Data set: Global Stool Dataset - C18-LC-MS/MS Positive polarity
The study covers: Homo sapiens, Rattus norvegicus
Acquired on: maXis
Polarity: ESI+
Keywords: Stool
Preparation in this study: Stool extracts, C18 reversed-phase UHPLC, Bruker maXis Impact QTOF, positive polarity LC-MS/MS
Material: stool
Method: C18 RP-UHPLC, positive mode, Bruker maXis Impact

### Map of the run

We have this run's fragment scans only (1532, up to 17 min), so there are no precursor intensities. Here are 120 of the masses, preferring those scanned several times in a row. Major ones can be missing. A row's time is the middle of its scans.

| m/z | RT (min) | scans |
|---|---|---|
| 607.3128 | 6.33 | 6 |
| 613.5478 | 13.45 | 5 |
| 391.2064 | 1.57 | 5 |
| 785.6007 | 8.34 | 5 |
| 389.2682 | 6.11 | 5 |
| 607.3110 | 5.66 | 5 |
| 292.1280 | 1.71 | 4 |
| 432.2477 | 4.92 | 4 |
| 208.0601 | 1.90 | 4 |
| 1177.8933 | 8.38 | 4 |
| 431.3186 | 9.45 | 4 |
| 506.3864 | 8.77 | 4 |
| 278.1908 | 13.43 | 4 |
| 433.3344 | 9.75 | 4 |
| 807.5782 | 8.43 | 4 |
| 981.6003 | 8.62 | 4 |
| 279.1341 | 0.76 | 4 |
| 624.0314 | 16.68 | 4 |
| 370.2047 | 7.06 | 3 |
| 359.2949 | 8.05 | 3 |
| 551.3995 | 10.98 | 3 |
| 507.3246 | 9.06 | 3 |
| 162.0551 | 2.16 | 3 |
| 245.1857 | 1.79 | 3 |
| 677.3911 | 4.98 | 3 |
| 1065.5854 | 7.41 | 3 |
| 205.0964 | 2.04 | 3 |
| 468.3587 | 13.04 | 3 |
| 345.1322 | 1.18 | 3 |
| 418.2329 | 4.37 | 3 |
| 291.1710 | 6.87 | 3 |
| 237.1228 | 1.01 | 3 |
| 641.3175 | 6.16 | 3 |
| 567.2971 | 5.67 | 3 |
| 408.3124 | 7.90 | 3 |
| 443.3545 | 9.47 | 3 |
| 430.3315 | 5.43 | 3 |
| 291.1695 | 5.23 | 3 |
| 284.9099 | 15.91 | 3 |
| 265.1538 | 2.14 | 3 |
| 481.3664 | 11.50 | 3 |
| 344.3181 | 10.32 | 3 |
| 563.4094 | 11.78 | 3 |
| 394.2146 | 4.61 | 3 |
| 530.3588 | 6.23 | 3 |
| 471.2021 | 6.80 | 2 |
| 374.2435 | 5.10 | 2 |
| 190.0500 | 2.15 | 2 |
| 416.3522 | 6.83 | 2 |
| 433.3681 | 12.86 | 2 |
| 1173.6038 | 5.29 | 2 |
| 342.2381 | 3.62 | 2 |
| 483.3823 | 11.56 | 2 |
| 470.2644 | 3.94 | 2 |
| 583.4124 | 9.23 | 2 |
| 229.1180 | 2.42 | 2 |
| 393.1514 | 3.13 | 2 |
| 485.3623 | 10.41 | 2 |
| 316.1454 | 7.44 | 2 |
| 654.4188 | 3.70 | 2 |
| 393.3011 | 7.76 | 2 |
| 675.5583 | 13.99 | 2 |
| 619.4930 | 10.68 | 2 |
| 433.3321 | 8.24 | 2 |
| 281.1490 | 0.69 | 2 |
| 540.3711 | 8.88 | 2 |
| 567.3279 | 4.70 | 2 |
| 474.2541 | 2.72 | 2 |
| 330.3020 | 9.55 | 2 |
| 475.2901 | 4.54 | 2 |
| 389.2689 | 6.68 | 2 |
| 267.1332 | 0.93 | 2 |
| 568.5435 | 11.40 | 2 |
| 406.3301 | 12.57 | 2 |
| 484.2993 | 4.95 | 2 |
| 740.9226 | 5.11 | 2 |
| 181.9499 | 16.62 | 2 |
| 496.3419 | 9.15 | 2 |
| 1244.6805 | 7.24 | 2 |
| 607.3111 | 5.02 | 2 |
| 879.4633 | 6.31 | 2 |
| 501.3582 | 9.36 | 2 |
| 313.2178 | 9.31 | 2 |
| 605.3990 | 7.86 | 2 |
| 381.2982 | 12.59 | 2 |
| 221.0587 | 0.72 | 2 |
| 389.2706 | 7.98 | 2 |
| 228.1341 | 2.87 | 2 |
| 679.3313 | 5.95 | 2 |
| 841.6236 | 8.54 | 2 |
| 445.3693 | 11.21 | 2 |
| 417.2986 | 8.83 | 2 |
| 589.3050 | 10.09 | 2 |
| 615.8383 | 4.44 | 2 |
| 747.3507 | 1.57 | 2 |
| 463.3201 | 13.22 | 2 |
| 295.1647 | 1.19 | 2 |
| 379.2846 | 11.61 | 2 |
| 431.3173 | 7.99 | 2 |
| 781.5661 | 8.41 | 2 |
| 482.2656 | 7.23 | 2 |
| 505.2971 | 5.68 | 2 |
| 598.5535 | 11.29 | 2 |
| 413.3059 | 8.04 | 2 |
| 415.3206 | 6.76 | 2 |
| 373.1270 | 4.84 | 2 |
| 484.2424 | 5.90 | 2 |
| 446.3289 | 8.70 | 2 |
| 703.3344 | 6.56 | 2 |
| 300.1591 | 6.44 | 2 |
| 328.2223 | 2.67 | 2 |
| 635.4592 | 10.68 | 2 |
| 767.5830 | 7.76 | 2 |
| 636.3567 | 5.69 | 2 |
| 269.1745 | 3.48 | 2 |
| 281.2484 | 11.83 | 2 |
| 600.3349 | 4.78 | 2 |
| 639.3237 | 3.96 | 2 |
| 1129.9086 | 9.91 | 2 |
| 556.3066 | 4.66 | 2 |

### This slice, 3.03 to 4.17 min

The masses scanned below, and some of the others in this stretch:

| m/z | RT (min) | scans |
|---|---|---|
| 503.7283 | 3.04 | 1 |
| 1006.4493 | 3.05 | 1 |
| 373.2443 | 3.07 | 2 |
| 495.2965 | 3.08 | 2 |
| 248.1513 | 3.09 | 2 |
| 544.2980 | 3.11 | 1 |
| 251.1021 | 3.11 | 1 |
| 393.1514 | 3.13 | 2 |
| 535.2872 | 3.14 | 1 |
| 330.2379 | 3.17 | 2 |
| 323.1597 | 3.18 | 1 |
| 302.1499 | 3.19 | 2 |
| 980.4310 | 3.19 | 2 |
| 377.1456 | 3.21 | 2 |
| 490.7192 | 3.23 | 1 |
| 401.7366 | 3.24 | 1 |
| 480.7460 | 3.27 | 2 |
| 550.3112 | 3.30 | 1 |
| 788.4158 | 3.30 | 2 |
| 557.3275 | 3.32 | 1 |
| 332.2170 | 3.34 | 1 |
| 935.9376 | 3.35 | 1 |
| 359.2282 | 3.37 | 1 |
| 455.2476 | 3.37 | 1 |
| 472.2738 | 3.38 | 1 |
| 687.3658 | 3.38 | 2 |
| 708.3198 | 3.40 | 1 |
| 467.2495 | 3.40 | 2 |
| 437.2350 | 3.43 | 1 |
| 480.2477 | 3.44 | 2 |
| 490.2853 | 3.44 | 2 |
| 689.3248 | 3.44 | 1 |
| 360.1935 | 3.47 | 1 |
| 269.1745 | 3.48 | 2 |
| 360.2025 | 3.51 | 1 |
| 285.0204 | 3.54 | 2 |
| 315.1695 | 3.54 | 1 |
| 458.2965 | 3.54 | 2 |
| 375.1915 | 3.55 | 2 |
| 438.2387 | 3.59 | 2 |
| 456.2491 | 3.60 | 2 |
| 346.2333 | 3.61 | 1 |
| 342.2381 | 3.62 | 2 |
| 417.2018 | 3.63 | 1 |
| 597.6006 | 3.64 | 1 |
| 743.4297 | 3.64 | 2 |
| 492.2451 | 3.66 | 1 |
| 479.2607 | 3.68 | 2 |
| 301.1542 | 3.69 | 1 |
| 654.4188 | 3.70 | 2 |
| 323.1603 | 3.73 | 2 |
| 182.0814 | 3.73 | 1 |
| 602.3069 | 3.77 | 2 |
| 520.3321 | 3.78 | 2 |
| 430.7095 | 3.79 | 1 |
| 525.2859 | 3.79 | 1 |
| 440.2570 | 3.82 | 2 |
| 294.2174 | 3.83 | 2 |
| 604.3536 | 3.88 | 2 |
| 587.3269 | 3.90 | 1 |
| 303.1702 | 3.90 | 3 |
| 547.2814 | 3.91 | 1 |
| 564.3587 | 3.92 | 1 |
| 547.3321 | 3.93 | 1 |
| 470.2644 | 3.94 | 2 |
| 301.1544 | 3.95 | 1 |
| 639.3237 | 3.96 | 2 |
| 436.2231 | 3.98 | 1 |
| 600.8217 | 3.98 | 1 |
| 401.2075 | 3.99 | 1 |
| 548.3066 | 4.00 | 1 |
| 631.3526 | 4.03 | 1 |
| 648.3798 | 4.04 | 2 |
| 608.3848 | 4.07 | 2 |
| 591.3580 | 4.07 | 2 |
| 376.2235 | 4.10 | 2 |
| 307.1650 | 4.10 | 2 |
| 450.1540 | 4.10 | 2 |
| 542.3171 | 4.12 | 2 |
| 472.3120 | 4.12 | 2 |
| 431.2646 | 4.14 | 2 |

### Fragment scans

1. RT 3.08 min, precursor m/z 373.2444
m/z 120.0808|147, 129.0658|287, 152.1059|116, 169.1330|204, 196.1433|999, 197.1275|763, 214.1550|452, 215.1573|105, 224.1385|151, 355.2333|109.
Likely formula C17H32N4O5 ([M+H]+, ion C17H33N4O5+). A better scan would help confirm this. Estimated probability 0.81.
Peak assignments: 355.2333 = C17H31N4O4+ (H2O lost) | 224.1385 = C11H18N3O2+ (C6H15NO3 lost) | 214.1550 = C10H20N3O2+ (C7H13NO3 lost) | 197.1275 = C10H17N2O2+ (C7H16N2O3 lost) | 196.1433 = C10H18N3O+ (C7H15NO4 lost) | 169.1330 = C9H17N2O+ | 129.0658 = C5H9N2O2+ | 120.0808 = C8H10N+

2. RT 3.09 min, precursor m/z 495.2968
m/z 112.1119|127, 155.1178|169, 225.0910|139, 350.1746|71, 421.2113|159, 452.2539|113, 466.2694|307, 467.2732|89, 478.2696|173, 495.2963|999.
Likely formula C28H38N4O4 ([M+H]+, ion C28H39N4O4+). Estimated probability 0.77. Likely class: Macrolactams.
Structure candidates for C28H38N4O4 [M+H]+, most likely first: O=C1CC2NCCCNCCCCN(CCCN1)C(=O)CCc1ccc(O)c(c1)Oc1ccc2cc1 (in silico), p=0.17 | not listed, p=0.83
Peak assignments: 495.2963 = precursor | 478.2696 = C28H36N3O4+ (NH3 lost) | 466.2694 = C27H36N3O4+ (CH3N lost) | 452.2539 = C26H34N3O4+ (C2H5N lost) | 421.2113 = C25H29N2O4+ (C3H10N2 lost) | 350.1746 = C22H24NO3+ (C6H15N3O lost) | 225.0910 = C15H13O2+ | 155.1178 = C8H15N2O+ | 112.1119 = C7H14N+

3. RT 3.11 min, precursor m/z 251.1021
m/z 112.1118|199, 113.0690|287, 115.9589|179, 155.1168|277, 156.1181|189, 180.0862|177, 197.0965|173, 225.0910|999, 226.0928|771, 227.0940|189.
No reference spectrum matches. No confident formula. Fragments with one fitting formula: 112.1118 C7H14N+.

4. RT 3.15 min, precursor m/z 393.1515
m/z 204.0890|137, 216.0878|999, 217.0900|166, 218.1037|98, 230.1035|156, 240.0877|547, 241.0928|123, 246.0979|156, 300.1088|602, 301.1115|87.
[M+H]+ of C16H20N6O6; best candidate, uncertain: COC(=O)NC(C(=O)OC)C(O)Cc1c(C)nc2n(C)c3nc[nH]c3c(=O)n12. Estimated probability 0.64.
Structure candidates for C16H20N6O6 [M+H]+, most likely first: COC(=O)NC(C(=O)OC)C(O)Cc1c(C)nc2n(C)c3nc[nH]c3c(=O)n12, p=0.64 | COC(=O)NC(CC(O)c1c(C)nc2n(C)c3nc[nH]c3c(=O)n12)C(=O)OC (in silico), p=0.03 | not listed, p=0.33
Peak assignments: 300.1088 = C14H14N5O3+ (C2H7NO3 lost)

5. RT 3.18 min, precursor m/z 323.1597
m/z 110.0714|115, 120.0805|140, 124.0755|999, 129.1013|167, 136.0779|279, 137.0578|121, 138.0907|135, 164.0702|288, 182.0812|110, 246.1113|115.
Composition C16H23N2O5+; not identified further. Estimated probability 0.98.
Peak assignments: 246.1113 = C14H16NO3+ (C2H7NO2 lost) | 182.0812 = C9H12NO3+ (C7H11NO2 lost) | 164.0702 = C9H10NO2+ (C7H13NO3 lost) | 138.0907 = C8H12NO+ (C8H11NO4 lost) | 129.1013 = C6H13N2O+ (C10H10O4 lost) | 124.0755 = C7H10NO+ (C9H13NO4 lost) | 120.0805 = C8H10N+

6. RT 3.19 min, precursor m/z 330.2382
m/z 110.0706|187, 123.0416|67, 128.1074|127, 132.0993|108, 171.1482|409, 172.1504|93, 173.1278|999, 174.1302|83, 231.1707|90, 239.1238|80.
Likely formula C16H31N3O4 ([M+H]+, ion C16H32N3O4+). A better scan would help confirm this. Estimated probability 0.70.
Structure candidates for C16H31N3O4 [M+H]+, most likely first: Val-Val-Ile, CCC(C)C(NC(=O)C(NC(=O)C(N)C(C)C)C(C)C)C(=O)O, p=0.32 | not listed, p=0.68
Peak assignments: 231.1707 = C11H23N2O3+ (C5H9NO lost) | 173.1278 = C8H17N2O2+ (C8H15NO2 lost) | 171.1482 = C9H19N2O+ (C7H13NO3 lost) | 128.1074 = C7H14NO+ | 123.0416 = C2H7N2O4+ | 110.0706 = C5H8N3+

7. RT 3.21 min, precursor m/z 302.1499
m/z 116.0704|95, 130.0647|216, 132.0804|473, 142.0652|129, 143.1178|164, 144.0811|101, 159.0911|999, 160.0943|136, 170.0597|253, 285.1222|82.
Likely trp-pro, NC(Cc1c[nH]c2ccccc12)C(=O)N1CCCC1C(=O)O or a close isomer (C16H19N3O3, [M+H]+). Estimated probability 0.83. Likely class: Carboxylic acids and derivatives.
Peak assignments: 285.1222 = C16H17N2O3+ (NH3 lost) | 170.0597 = C11H8NO+ (C5H12N2O2 lost) | 159.0911 = C10H11N2+ (C6H9NO3 lost) | 144.0811 = C10H10N+ (C6H10N2O3 lost) | 143.1178 = C7H15N2O+ (C9H5NO2 lost) | 142.0652 = C10H8N+ (C6H12N2O3 lost) | 132.0804 = C9H10N+ (C7H10N2O3 lost) | 130.0647 = C9H8N+ (C7H12N2O3 lost) | 116.0704 = C5H10NO2+ (C11H10N2O lost)

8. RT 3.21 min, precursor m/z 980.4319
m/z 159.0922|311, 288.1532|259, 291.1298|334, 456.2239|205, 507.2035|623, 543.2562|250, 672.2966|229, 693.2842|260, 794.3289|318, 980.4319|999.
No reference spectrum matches. No confident formula.

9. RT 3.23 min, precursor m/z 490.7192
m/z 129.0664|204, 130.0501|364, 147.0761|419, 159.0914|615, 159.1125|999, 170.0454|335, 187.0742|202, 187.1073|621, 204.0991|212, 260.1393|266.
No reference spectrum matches. No confident formula.

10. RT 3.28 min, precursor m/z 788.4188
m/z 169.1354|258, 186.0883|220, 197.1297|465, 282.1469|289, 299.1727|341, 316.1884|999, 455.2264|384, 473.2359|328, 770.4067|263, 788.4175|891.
Tentative composition C33H58N9O13+. Estimated probability 0.68.
Peak assignments: 788.4175 = precursor | 770.4067 = C33H56N9O12+ (H2O lost) | 197.1297 = C10H17N2O2+ | 186.0883 = C7H12N3O3+ | 169.1354 = C9H17N2O+

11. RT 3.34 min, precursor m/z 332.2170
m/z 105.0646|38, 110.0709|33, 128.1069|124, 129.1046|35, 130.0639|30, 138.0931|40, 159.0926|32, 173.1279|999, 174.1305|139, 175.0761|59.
Likely formula C15H29N3O5 ([M+H]+, ion C15H30N3O5+). Estimated probability 0.94. Likely class: Carboxylic acids and derivatives.
Peak assignments: 175.0761 = C11H11O2+ | 173.1279 = C8H17N2O2+ (C7H13NO3 lost) | 128.1069 = C7H14NO+

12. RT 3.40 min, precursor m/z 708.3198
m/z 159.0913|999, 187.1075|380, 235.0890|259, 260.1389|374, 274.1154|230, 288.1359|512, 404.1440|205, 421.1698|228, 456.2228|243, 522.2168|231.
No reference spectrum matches. No confident formula.

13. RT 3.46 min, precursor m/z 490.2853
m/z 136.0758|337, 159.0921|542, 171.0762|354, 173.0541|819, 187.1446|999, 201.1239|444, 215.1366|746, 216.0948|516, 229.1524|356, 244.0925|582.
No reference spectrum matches. No confident formula. Fragments with one fitting formula: 173.0541 C6H9N2O4+.

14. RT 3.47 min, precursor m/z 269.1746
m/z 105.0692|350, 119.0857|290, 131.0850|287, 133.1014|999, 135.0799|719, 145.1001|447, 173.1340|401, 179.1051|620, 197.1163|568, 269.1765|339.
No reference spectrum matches. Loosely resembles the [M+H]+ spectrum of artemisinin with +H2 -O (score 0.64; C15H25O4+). Candidate ion formulas, none certain: C15H25O4+, score 0.63. Top candidate: [M+H]+ of C15H24O4. Assuming C15H25O4+: fragments: 197.1163 C11H17O3+, 179.1051 C11H15O2+, 173.1340 C13H17+, 145.1001 C11H13+, 135.0799 C9H11O+, 133.1014 C10H13+, 131.0850 C10H11+, 119.0857 C9H11+, 105.0692 C8H9+.

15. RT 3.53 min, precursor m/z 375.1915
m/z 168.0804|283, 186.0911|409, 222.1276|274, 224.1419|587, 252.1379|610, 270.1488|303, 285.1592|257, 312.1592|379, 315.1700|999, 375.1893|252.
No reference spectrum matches. Candidate ion formulas, none certain: C20H27N2O5+, score 0.59. Top candidate: [M+H]+ of C20H26N2O5. Assuming C20H27N2O5+: fragment formulas: 315.1700 C18H23N2O3+, 312.1592 C19H22NO3+, 285.1592 C17H21N2O2+, 270.1488 C17H20NO2+, 252.1379 C17H18NO+, 224.1419 C16H18N+, 222.1276 C16H16N+, 186.0911 C12H12NO+, 168.0804 C12H10N+. Losses from the precursor: C2H4O2 to 315.1700.

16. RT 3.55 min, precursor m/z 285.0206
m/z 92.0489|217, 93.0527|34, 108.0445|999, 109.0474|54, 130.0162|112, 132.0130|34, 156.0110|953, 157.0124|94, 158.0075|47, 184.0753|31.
[M+H]+ of C10H9ClN4O2S, probably Sulfachloropyridazine, Nc1ccc(S(=O)(=O)Nc2ccc(Cl)nn2)cc1. Estimated probability 0.90. Likely class: Benzene and substituted derivatives.
Structure candidates for C10H9ClN4O2S [M+H]+, most likely first: Sulfachloropyridazine, Nc1ccc(S(=O)(=O)Nc2ccc(Cl)nn2)cc1, p=0.90 | Sulfaclozine, Nc1ccc(S(=O)(=O)Nc2cncc(Cl)n2)cc1, p=0.04 | not listed, p=0.06
Peak assignments: 156.0110 = C6H6NO2S+ (piece *S(=O)(=O)c1ccc(N)cc1) | 130.0162 = C4H5ClN3+ (piece *Nc1ccc(Cl)nn1) | 108.0445 = C6H6NO+ (C4H4ClN3OS lost) | 92.0489 = C6H6N+ (piece *c1ccc(N)cc1)

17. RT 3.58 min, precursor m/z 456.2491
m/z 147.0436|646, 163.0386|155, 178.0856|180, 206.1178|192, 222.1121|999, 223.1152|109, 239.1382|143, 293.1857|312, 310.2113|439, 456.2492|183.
Composition C25H34N3O5+; not identified further. Estimated probability 0.99.
Peak assignments: 456.2492 = precursor | 310.2113 = C16H28N3O3+ (C9H6O2 lost) | 293.1857 = C16H25N2O3+ (C9H9NO2 lost) | 239.1382 = C12H19N2O3+ | 222.1121 = C12H16NO3+ | 206.1178 = C12H16NO2+ | 178.0856 = C10H12NO2+ | 163.0386 = C9H7O3+ | 147.0436 = C9H7O2+

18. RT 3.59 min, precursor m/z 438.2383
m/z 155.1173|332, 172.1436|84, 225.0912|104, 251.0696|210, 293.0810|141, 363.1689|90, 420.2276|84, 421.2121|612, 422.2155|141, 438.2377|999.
[M+H]+ of C25H31N3O4. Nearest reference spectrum Lunarine, O=C1CCC23C=CC(=O)NCCCCNCCCNC(=O)C=Cc4ccc(c2c4)OC3C1; the fit is partial, so an isomer is as likely.
Peak assignments: 438.2377 = precursor | 421.2121 = C25H29N2O4+ (NH3 lost) | 420.2276 = C25H30N3O3+ (H2O lost) | 363.1689 = C22H23N2O3+ (C3H9NO lost) | 293.0810 = C18H13O4+ (C7H19N3 lost) | 251.0696 = C16H11O3+ (C9H21N3O lost) | 225.0912 = C15H13O2+ | 172.1436 = C8H18N3O+ | 155.1173 = C8H15N2O+

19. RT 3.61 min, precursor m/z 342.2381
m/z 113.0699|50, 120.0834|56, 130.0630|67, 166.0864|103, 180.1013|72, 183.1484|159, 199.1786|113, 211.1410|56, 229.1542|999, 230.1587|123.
Tentatively diprotin A, CCC(C)C(N)C(=O)N1CCCC1C(=O)NC(C(=O)O)C(C)CC or a related isomer (C17H31N3O4, [M+H]+). Estimated probability 0.56. Likely class: Carboxylic acids and derivatives.
Structure candidates for C17H31N3O4 [M+H]+, most likely first: diprotin A, CCC(C)C(N)C(=O)N1CCCC1C(=O)NC(C(=O)O)C(C)CC, p=0.47 | CCC(C)C(N)C(=O)N1CCC(C(=O)NC(C(=O)O)C(C)C)CC1, p=0.03 | not listed, p=0.50
Peak assignments: 229.1542 = C11H21N2O3+ (C6H11NO lost) | 199.1786 = C11H23N2O+ (C6H9NO3 lost) | 183.1484 = C10H19N2O+ (C7H13NO3 lost) | 180.1013 = C10H14NO2+ (C7H18N2O2 lost) | 166.0864 = C9H12NO2+ (C8H20N2O2 lost) | 113.0699 = C5H9N2O+

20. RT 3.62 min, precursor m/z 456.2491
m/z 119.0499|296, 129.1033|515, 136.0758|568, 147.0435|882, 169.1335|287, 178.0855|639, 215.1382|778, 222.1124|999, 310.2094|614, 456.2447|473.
Likely formula C25H33N3O5 ([M+H]+, ion C25H34N3O5+). A better scan would help confirm this. Estimated probability 0.92.
Peak assignments: 456.2447 = precursor | 310.2094 = C16H28N3O3+ (C9H6O2 lost) | 222.1124 = C12H16NO3+ | 215.1382 = C10H19N2O3+ | 178.0855 = C10H12NO2+ | 169.1335 = C9H17N2O+ | 147.0435 = C9H7O2+ | 136.0758 = C8H10NO+ | 129.1033 = C6H13N2O+ | 119.0499 = C8H7O+

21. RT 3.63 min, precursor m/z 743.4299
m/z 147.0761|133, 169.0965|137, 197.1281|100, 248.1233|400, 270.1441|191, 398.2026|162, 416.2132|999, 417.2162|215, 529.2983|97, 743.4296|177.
Likely formula C33H58N8O11 ([M+H]+, ion C33H59N8O11+). Estimated probability 0.85. Likely class: Polypeptides.
Peak assignments: 743.4296 = precursor | 147.0761 = C5H11N2O3+

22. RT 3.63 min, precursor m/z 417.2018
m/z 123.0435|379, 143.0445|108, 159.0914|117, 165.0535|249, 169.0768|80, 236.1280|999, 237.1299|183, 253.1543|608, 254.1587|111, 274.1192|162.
Likely formula C22H28N2O6 ([M+H]+, ion C22H29N2O6+). Estimated probability 0.92.
Structure candidates for C22H28N2O6 [M+H]+, most likely first: O=C(CCc1ccc(O)c(O)c1)NCCCCNC(=O)CCc1ccc(O)c(O)c1 (in silico), p=0.21 | O=C(CCc1ccc(O)cc1O)NCCCCNC(=O)CCc1ccc(O)cc1O, p=0.04 | not listed, p=0.75
Peak assignments: 253.1543 = C13H21N2O3+ (C9H8O3 lost) | 236.1280 = C13H18NO3+ (C9H11NO3 lost) | 169.0768 = C11H9N2+ | 165.0535 = C9H9O3+ | 159.0914 = C10H11N2+ | 143.0445 = C5H7N2O3+ | 123.0435 = C7H7O2+

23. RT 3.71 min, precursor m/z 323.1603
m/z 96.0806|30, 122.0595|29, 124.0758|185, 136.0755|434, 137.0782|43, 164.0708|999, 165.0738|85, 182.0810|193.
Tentative composition C16H23N2O5+. Estimated probability 0.51.
Peak assignments: 182.0810 = C9H12NO3+ (C7H11NO2 lost) | 164.0708 = C9H10NO2+ (C7H13NO3 lost) | 136.0755 = C8H10NO+ (C8H13NO4 lost) | 124.0758 = C7H10NO+ (C9H13NO4 lost)

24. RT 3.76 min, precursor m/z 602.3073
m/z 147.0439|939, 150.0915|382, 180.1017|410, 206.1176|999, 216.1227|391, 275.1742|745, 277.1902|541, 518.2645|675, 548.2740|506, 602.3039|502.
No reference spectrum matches. Candidate ion formulas, none certain: C36H44NO7+, score 0.16; C31H44N3O9+, score 0.12. Losses from the precursor: 3 H2O to 548.2740.

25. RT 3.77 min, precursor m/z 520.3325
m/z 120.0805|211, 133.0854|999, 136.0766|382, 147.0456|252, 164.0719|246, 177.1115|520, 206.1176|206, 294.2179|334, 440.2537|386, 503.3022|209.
Tentative composition C22H50NO12+. Estimated probability 0.76.
Peak assignments: 503.3022 = C22H47O12+ (NH3 lost) | 440.2537 = C19H38NO10+ | 206.1176 = C12H16NO2+ | 177.1115 = C8H17O4+ | 164.0719 = C9H10NO2+ | 147.0456 = C9H7O2+ | 133.0854 = C6H13O3+

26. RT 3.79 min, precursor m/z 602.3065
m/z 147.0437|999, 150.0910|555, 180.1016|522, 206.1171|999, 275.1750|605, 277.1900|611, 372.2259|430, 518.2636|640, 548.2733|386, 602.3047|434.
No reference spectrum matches. Candidate ion formulas, none certain: C36H44NO7+, score 0.17; C31H44N3O9+, score 0.09. Losses from the precursor: 3 H2O to 548.2733.

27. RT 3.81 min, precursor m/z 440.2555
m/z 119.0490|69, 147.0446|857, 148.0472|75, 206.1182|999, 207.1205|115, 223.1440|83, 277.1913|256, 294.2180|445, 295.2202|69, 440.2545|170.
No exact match. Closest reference: Dicoumaroyl Spermidine, O=C(C=Cc1ccc(O)cc1)NCCCCNCCCNC(=O)C=Cc1ccc(O)cc1 ([M+H]+ 438.2387), shifted by +2.0157 (+H2). 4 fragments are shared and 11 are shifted. Ion C25H34N3O4+, neutral C25H33N3O4. Reads as two more hydrogens (a reduced form). The link is tentative.
Peak assignments: 440.2545 = precursor | 294.2180 = C16H28N3O2+ (C9H6O2 lost) | 277.1913 = C16H25N2O2+ (C9H9NO2 lost) | 223.1440 = C12H19N2O2+ | 206.1182 = C12H16NO2+ | 147.0446 = C9H7O2+ | 119.0490 = C8H7O+

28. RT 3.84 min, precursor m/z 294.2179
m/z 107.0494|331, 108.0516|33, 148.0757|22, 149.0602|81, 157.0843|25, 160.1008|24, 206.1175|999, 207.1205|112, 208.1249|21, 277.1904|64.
Tentative composition C16H28N3O2+. Estimated probability 0.64.
Structure candidates for C16H27N3O2 [M+H]+, most likely first: NCCCCNCCCNC(=O)CCc1ccc(O)cc1 (in silico), p=0.15 | not listed, p=0.85
Peak assignments: 277.1904 = C16H25N2O2+ (NH3 lost) | 206.1175 = C12H16NO2+ (C4H12N2 lost) | 149.0602 = C9H9O2+ (C7H19N3 lost) | 107.0494 = C7H7O+ (C9H21N3O lost)

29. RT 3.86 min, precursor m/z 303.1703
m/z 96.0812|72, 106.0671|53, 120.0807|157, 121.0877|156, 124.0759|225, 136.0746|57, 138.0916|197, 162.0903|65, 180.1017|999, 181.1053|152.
Tentative composition C17H23N2O3+. Estimated probability 0.53.
Peak assignments: 180.1017 = C10H14NO2+ (C7H9NO lost) | 162.0903 = C10H12NO+ (C7H11NO2 lost) | 138.0916 = C8H12NO+ (C9H11NO2 lost) | 136.0746 = C8H10NO+ (C9H13NO2 lost) | 124.0759 = C7H10NO+ (C10H13NO2 lost) | 121.0877 = C5H13O3+ (C12H10N2 lost) | 120.0807 = C8H10N+ (C9H13NO3 lost) | 96.0812 = C6H10N+

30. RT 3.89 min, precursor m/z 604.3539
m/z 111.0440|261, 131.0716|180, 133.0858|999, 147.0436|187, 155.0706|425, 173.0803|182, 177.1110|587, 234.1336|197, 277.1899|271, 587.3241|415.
Tentative composition C26H54NO14+. Estimated probability 0.78.
Peak assignments: 587.3241 = C26H51O14+ (NH3 lost) | 234.1336 = C10H20NO5+ | 177.1110 = C8H17O4+ | 173.0803 = C8H13O4+ | 155.0706 = C8H11O3+ | 147.0436 = C9H7O2+ | 133.0858 = C6H13O3+ | 131.0716 = C6H11O3+ | 111.0440 = C6H7O2+

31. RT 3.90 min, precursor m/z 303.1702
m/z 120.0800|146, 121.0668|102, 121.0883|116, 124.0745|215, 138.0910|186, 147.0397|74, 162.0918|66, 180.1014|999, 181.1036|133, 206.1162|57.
Likely formula C17H22N2O3 ([M+H]+, ion C17H23N2O3+). A better scan would help confirm this. Estimated probability 0.81.
Peak assignments: 206.1162 = C12H16NO2+ (C5H7NO lost) | 180.1014 = C10H14NO2+ (C7H9NO lost) | 162.0918 = C10H12NO+ (C7H11NO2 lost) | 138.0910 = C8H12NO+ (C9H11NO2 lost) | 124.0745 = C7H10NO+ (C10H13NO2 lost) | 120.0800 = C8H10N+ (C9H13NO3 lost)

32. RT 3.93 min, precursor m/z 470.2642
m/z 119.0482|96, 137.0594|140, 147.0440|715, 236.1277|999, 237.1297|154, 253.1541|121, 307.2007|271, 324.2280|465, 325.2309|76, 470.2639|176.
Likely formula C26H35N3O5 ([M+H]+, ion C26H36N3O5+). Estimated probability 0.93.
Peak assignments: 470.2639 = precursor | 324.2280 = C17H30N3O3+ (C9H6O2 lost) | 307.2007 = C17H27N2O3+ (C9H9NO2 lost) | 253.1541 = C13H21N2O3+ | 236.1277 = C13H18NO3+ | 147.0440 = C9H7O2+ | 137.0594 = C8H9O2+ | 119.0482 = C8H7O+

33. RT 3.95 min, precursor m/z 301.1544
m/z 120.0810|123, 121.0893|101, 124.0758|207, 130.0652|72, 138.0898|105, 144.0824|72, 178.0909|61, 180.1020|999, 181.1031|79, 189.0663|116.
Tentative composition C17H21N2O3+. Estimated probability 0.66.
Peak assignments: 189.0663 = C10H9N2O2+ (C7H12O lost) | 180.1020 = C10H14NO2+ (C7H7NO lost) | 144.0824 = C10H10N+ (C7H11NO3 lost) | 138.0898 = C8H12NO+ (C9H9NO2 lost) | 130.0652 = C9H8N+ (C8H13NO3 lost) | 124.0758 = C7H10NO+ (C10H11NO2 lost) | 120.0810 = C8H10N+ (C9H11NO3 lost)

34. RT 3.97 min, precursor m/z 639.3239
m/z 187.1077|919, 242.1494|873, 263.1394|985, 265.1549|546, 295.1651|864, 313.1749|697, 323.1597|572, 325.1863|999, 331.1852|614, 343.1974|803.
Likely formula C30H46N4O11 ([M+H]+, ion C30H47N4O11+). Estimated probability 0.87. Likely class: Carboxylic acids and derivatives. A better scan would help confirm this.
Structure candidates for C30H46N4O11 [M+H]+, most likely first: CC(C)CC(NC(=O)C(NCC(=O)C(O)C(O)C(O)CO)C(C)O)C(=O)NC(Cc1ccccc1)C(=O)N1CCCC1C(=O)O (in silico), p=0.15 | not listed, p=0.85
Peak assignments: 295.1651 = C15H23N2O4+ | 265.1549 = C14H21N2O3+ | 263.1394 = C14H19N2O3+ | 242.1494 = C11H20N3O3+ | 187.1077 = C8H15N2O3+

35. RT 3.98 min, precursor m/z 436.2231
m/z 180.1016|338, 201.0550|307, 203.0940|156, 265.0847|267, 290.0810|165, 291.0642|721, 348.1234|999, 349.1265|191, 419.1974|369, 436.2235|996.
Likely formula C25H29N3O4 ([M+H]+, ion C25H30N3O4+). Estimated probability 0.94.
Structure candidates for C25H29N3O4 [M+H]+, most likely first: Cadabicine, O=C1C=Cc2ccc(O)c(c2)Oc2ccc(cc2)C=CC(=O)NCCCNCCCCN1, p=0.28 | O=C1C=Cc2ccc(cc2)Oc2cc(ccc2O)C=CC(=O)NCCCNCCCCN1 (in silico), p=0.08 | not listed, p=0.64
Peak assignments: 436.2235 = precursor | 419.1974 = C25H27N2O4+ (NH3 lost) | 348.1234 = C21H18NO4+ (C4H12N2 lost) | 291.0642 = C18H11O4+ (C7H19N3 lost) | 290.0810 = C18H12NO3+ (C7H18N2O lost) | 265.0847 = C17H13O3+ (C8H17N3O lost) | 201.0550 = C12H9O3+ | 180.1016 = C10H14NO2+

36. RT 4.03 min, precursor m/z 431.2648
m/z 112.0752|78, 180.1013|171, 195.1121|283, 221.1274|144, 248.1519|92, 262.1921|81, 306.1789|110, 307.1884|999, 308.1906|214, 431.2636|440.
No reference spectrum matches. Candidate ion formulas, none certain: C23H35N4O4+, score 0.11.

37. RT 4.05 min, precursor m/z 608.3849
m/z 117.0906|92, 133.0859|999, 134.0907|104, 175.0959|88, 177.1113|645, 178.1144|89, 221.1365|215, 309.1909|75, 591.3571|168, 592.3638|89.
[M+NH4]+ of C26H54O14, probably HO-PEG13-OH, OCCOCCOCCOCCOCCOCCOCCOCCOCCOCCOCCOCCOCCO. Estimated probability 0.71. Likely class: Organooxygen compounds.
Structure candidates for C26H54O14 [M+NH4]+, most likely first: HO-PEG13-OH, OCCOCCOCCOCCOCCOCCOCCOCCOCCOCCOCCOCCOCCO, p=0.71 | not listed, p=0.29
Peak assignments: 591.3571 = C26H55O14+ (NH3 lost) | 309.1909 = C14H29O7+ (piece *CCOCCOCCOCCOCCOCCOCCO) | 221.1365 = C10H21O5+ (piece *CCOCCOCCOCCOCCO) | 177.1113 = C8H17O4+ (piece *CCOCCOCCOCCO) | 175.0959 = C8H15O4+ | 133.0859 = C6H13O3+ (piece *CCOCCOCCO) | 117.0906 = C6H13O2+

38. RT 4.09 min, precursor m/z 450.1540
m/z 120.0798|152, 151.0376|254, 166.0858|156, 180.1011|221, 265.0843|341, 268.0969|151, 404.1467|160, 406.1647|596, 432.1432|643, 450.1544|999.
Tentative composition C25H24NO7+. Estimated probability 0.54.
Peak assignments: 450.1544 = precursor | 432.1432 = C25H22NO6+ (H2O lost) | 406.1647 = C24H24NO5+ (CO2 lost) | 404.1467 = C24H22NO5+ (CH2O2 lost) | 268.0969 = C16H14NO3+ (C9H10O4 lost) | 265.0843 = C17H13O3+ (C8H11NO4 lost) | 180.1011 = C10H14NO2+ | 166.0858 = C9H12NO2+ | 151.0376 = C8H7O3+ | 120.0798 = C8H10N+

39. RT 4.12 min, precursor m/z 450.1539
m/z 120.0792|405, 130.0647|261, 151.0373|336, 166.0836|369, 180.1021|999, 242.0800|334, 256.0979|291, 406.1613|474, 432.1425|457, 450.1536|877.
Tentative composition C25H24NO7+. A better scan would help confirm this. Estimated probability 0.77.
Peak assignments: 450.1536 = precursor | 432.1425 = C25H22NO6+ (H2O lost) | 406.1613 = C24H24NO5+ (CO2 lost) | 256.0979 = C15H14NO3+ (C10H10O4 lost) | 242.0800 = C14H12NO3+ | 180.1021 = C10H14NO2+ | 151.0373 = C8H7O3+ | 130.0647 = C9H8N+ | 120.0792 = C8H10N+

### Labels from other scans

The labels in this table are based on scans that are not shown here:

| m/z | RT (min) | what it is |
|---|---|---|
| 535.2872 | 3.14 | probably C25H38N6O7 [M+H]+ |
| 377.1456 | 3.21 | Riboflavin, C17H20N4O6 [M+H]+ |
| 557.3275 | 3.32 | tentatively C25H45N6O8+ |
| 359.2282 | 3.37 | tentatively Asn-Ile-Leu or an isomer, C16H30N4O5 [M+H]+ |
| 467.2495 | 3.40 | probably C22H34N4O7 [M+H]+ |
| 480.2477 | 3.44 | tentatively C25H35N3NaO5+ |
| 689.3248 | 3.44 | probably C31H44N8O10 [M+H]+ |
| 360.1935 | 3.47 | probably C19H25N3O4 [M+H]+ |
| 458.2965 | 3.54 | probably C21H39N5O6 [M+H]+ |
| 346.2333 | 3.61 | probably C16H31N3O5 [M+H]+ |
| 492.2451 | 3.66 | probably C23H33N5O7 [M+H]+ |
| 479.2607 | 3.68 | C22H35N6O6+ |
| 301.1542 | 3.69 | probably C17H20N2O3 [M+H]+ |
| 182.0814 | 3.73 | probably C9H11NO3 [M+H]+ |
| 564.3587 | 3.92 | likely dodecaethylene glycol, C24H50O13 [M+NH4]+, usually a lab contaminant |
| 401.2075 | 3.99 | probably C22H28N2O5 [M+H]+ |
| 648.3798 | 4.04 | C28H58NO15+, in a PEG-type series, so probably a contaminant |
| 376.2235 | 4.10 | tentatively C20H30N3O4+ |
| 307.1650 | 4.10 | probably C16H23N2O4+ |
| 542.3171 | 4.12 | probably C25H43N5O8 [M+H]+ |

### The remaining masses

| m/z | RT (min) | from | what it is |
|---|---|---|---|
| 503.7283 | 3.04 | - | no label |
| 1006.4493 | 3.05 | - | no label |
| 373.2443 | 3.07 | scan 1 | probably C17H32N4O5 [M+H]+ |
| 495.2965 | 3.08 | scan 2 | probably C28H38N4O4 [M+H]+ |
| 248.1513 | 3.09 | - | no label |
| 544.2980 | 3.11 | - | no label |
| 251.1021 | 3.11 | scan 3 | no label |
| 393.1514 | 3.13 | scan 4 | tentatively COC(=O)NC(C(=O)OC)C(O)Cc1c(C)nc2n(C)c3nc[nH]c3c(=O)n12, C16H20N6O6 [M+H]+ |
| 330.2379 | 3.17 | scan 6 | probably C16H31N3O4 [M+H]+ |
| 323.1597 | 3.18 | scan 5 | C16H23N2O5+ |
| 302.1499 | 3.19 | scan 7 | likely trp-pro or an isomer, C16H19N3O3 [M+H]+ |
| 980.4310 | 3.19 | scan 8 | no label |
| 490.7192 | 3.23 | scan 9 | no label |
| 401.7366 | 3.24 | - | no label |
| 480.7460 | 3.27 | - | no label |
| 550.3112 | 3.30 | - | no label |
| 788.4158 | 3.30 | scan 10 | tentatively C33H58N9O13+ |
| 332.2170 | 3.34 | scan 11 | probably C15H29N3O5 [M+H]+ |
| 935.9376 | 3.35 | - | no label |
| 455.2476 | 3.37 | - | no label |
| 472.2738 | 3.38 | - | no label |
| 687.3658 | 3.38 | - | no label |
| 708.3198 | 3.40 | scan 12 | no label |
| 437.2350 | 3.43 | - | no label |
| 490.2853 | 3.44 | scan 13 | no label |
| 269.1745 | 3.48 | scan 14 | no label |
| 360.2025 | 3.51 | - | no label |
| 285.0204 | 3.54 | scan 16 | likely Sulfachloropyridazine, C10H9ClN4O2S [M+H]+, often an added standard |
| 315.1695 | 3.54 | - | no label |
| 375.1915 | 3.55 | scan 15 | no label |
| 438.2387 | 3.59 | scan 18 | tentatively Lunarine or an isomer, C25H31N3O4 [M+H]+ |
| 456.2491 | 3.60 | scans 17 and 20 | probably C25H33N3O5 [M+H]+ |
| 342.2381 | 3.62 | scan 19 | tentatively diprotin A or an isomer, C17H31N3O4 [M+H]+ |
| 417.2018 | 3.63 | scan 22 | probably C22H28N2O6 [M+H]+ |
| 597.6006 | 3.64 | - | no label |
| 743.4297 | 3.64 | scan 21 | probably C33H58N8O11 [M+H]+ |
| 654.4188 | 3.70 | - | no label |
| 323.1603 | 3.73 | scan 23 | tentatively C16H23N2O5+ |
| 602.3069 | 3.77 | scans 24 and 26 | no label |
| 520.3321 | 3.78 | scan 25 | tentatively C22H50NO12+, in a PEG-type series, so probably a contaminant |
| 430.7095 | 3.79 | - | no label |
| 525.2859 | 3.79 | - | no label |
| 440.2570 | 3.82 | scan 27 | probably C25H33N3O4 [M+H]+ |
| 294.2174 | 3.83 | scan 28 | tentatively C16H28N3O2+ |
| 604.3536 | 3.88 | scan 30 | tentatively C26H54NO14+, in a PEG-type series, so probably a contaminant |
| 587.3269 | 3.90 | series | likely an ethoxylated polymer, in a series with steps of C2H4O |
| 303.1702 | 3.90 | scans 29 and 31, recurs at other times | probably C17H22N2O3 [M+H]+ (perhaps background, or a peak's tail) |
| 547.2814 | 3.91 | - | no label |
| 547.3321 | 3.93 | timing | probably [M+H]+ of the molecule that gives 564.3587 (likely dodecaethylene glycol), usually a lab contaminant |
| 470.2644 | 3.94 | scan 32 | probably C26H35N3O5 [M+H]+ |
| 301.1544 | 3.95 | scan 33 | tentatively C17H21N2O3+ |
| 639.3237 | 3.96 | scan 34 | probably C30H46N4O11 [M+H]+ |
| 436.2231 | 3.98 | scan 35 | probably C25H29N3O4 [M+H]+ |
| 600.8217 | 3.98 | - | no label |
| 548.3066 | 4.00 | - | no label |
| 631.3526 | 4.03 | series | likely an ethoxylated polymer, in a series with steps of C2H4O |
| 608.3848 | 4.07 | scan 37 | likely HO-PEG13-OH, C26H54O14 [M+NH4]+, usually a lab contaminant |
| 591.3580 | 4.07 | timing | probably [M+H]+ of the molecule that gives 608.3848 (likely HO-PEG13-OH), usually a lab contaminant |
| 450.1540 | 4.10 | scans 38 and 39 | tentatively C25H24NO7+ |
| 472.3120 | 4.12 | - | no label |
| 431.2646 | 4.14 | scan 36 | no label |

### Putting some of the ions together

- At 3.92 min, 2 masses probably come from one molecule, likely dodecaethylene glycol (C24H50O13), usually a lab contaminant: 564.3587 [M+NH4]+ and 547.3321 [M+H]+.
- At 4.07 min, 2 masses probably come from one molecule, likely HO-PEG13-OH (C26H54O14), usually a lab contaminant: 608.3848 [M+NH4]+ and 591.3580 [M+H]+.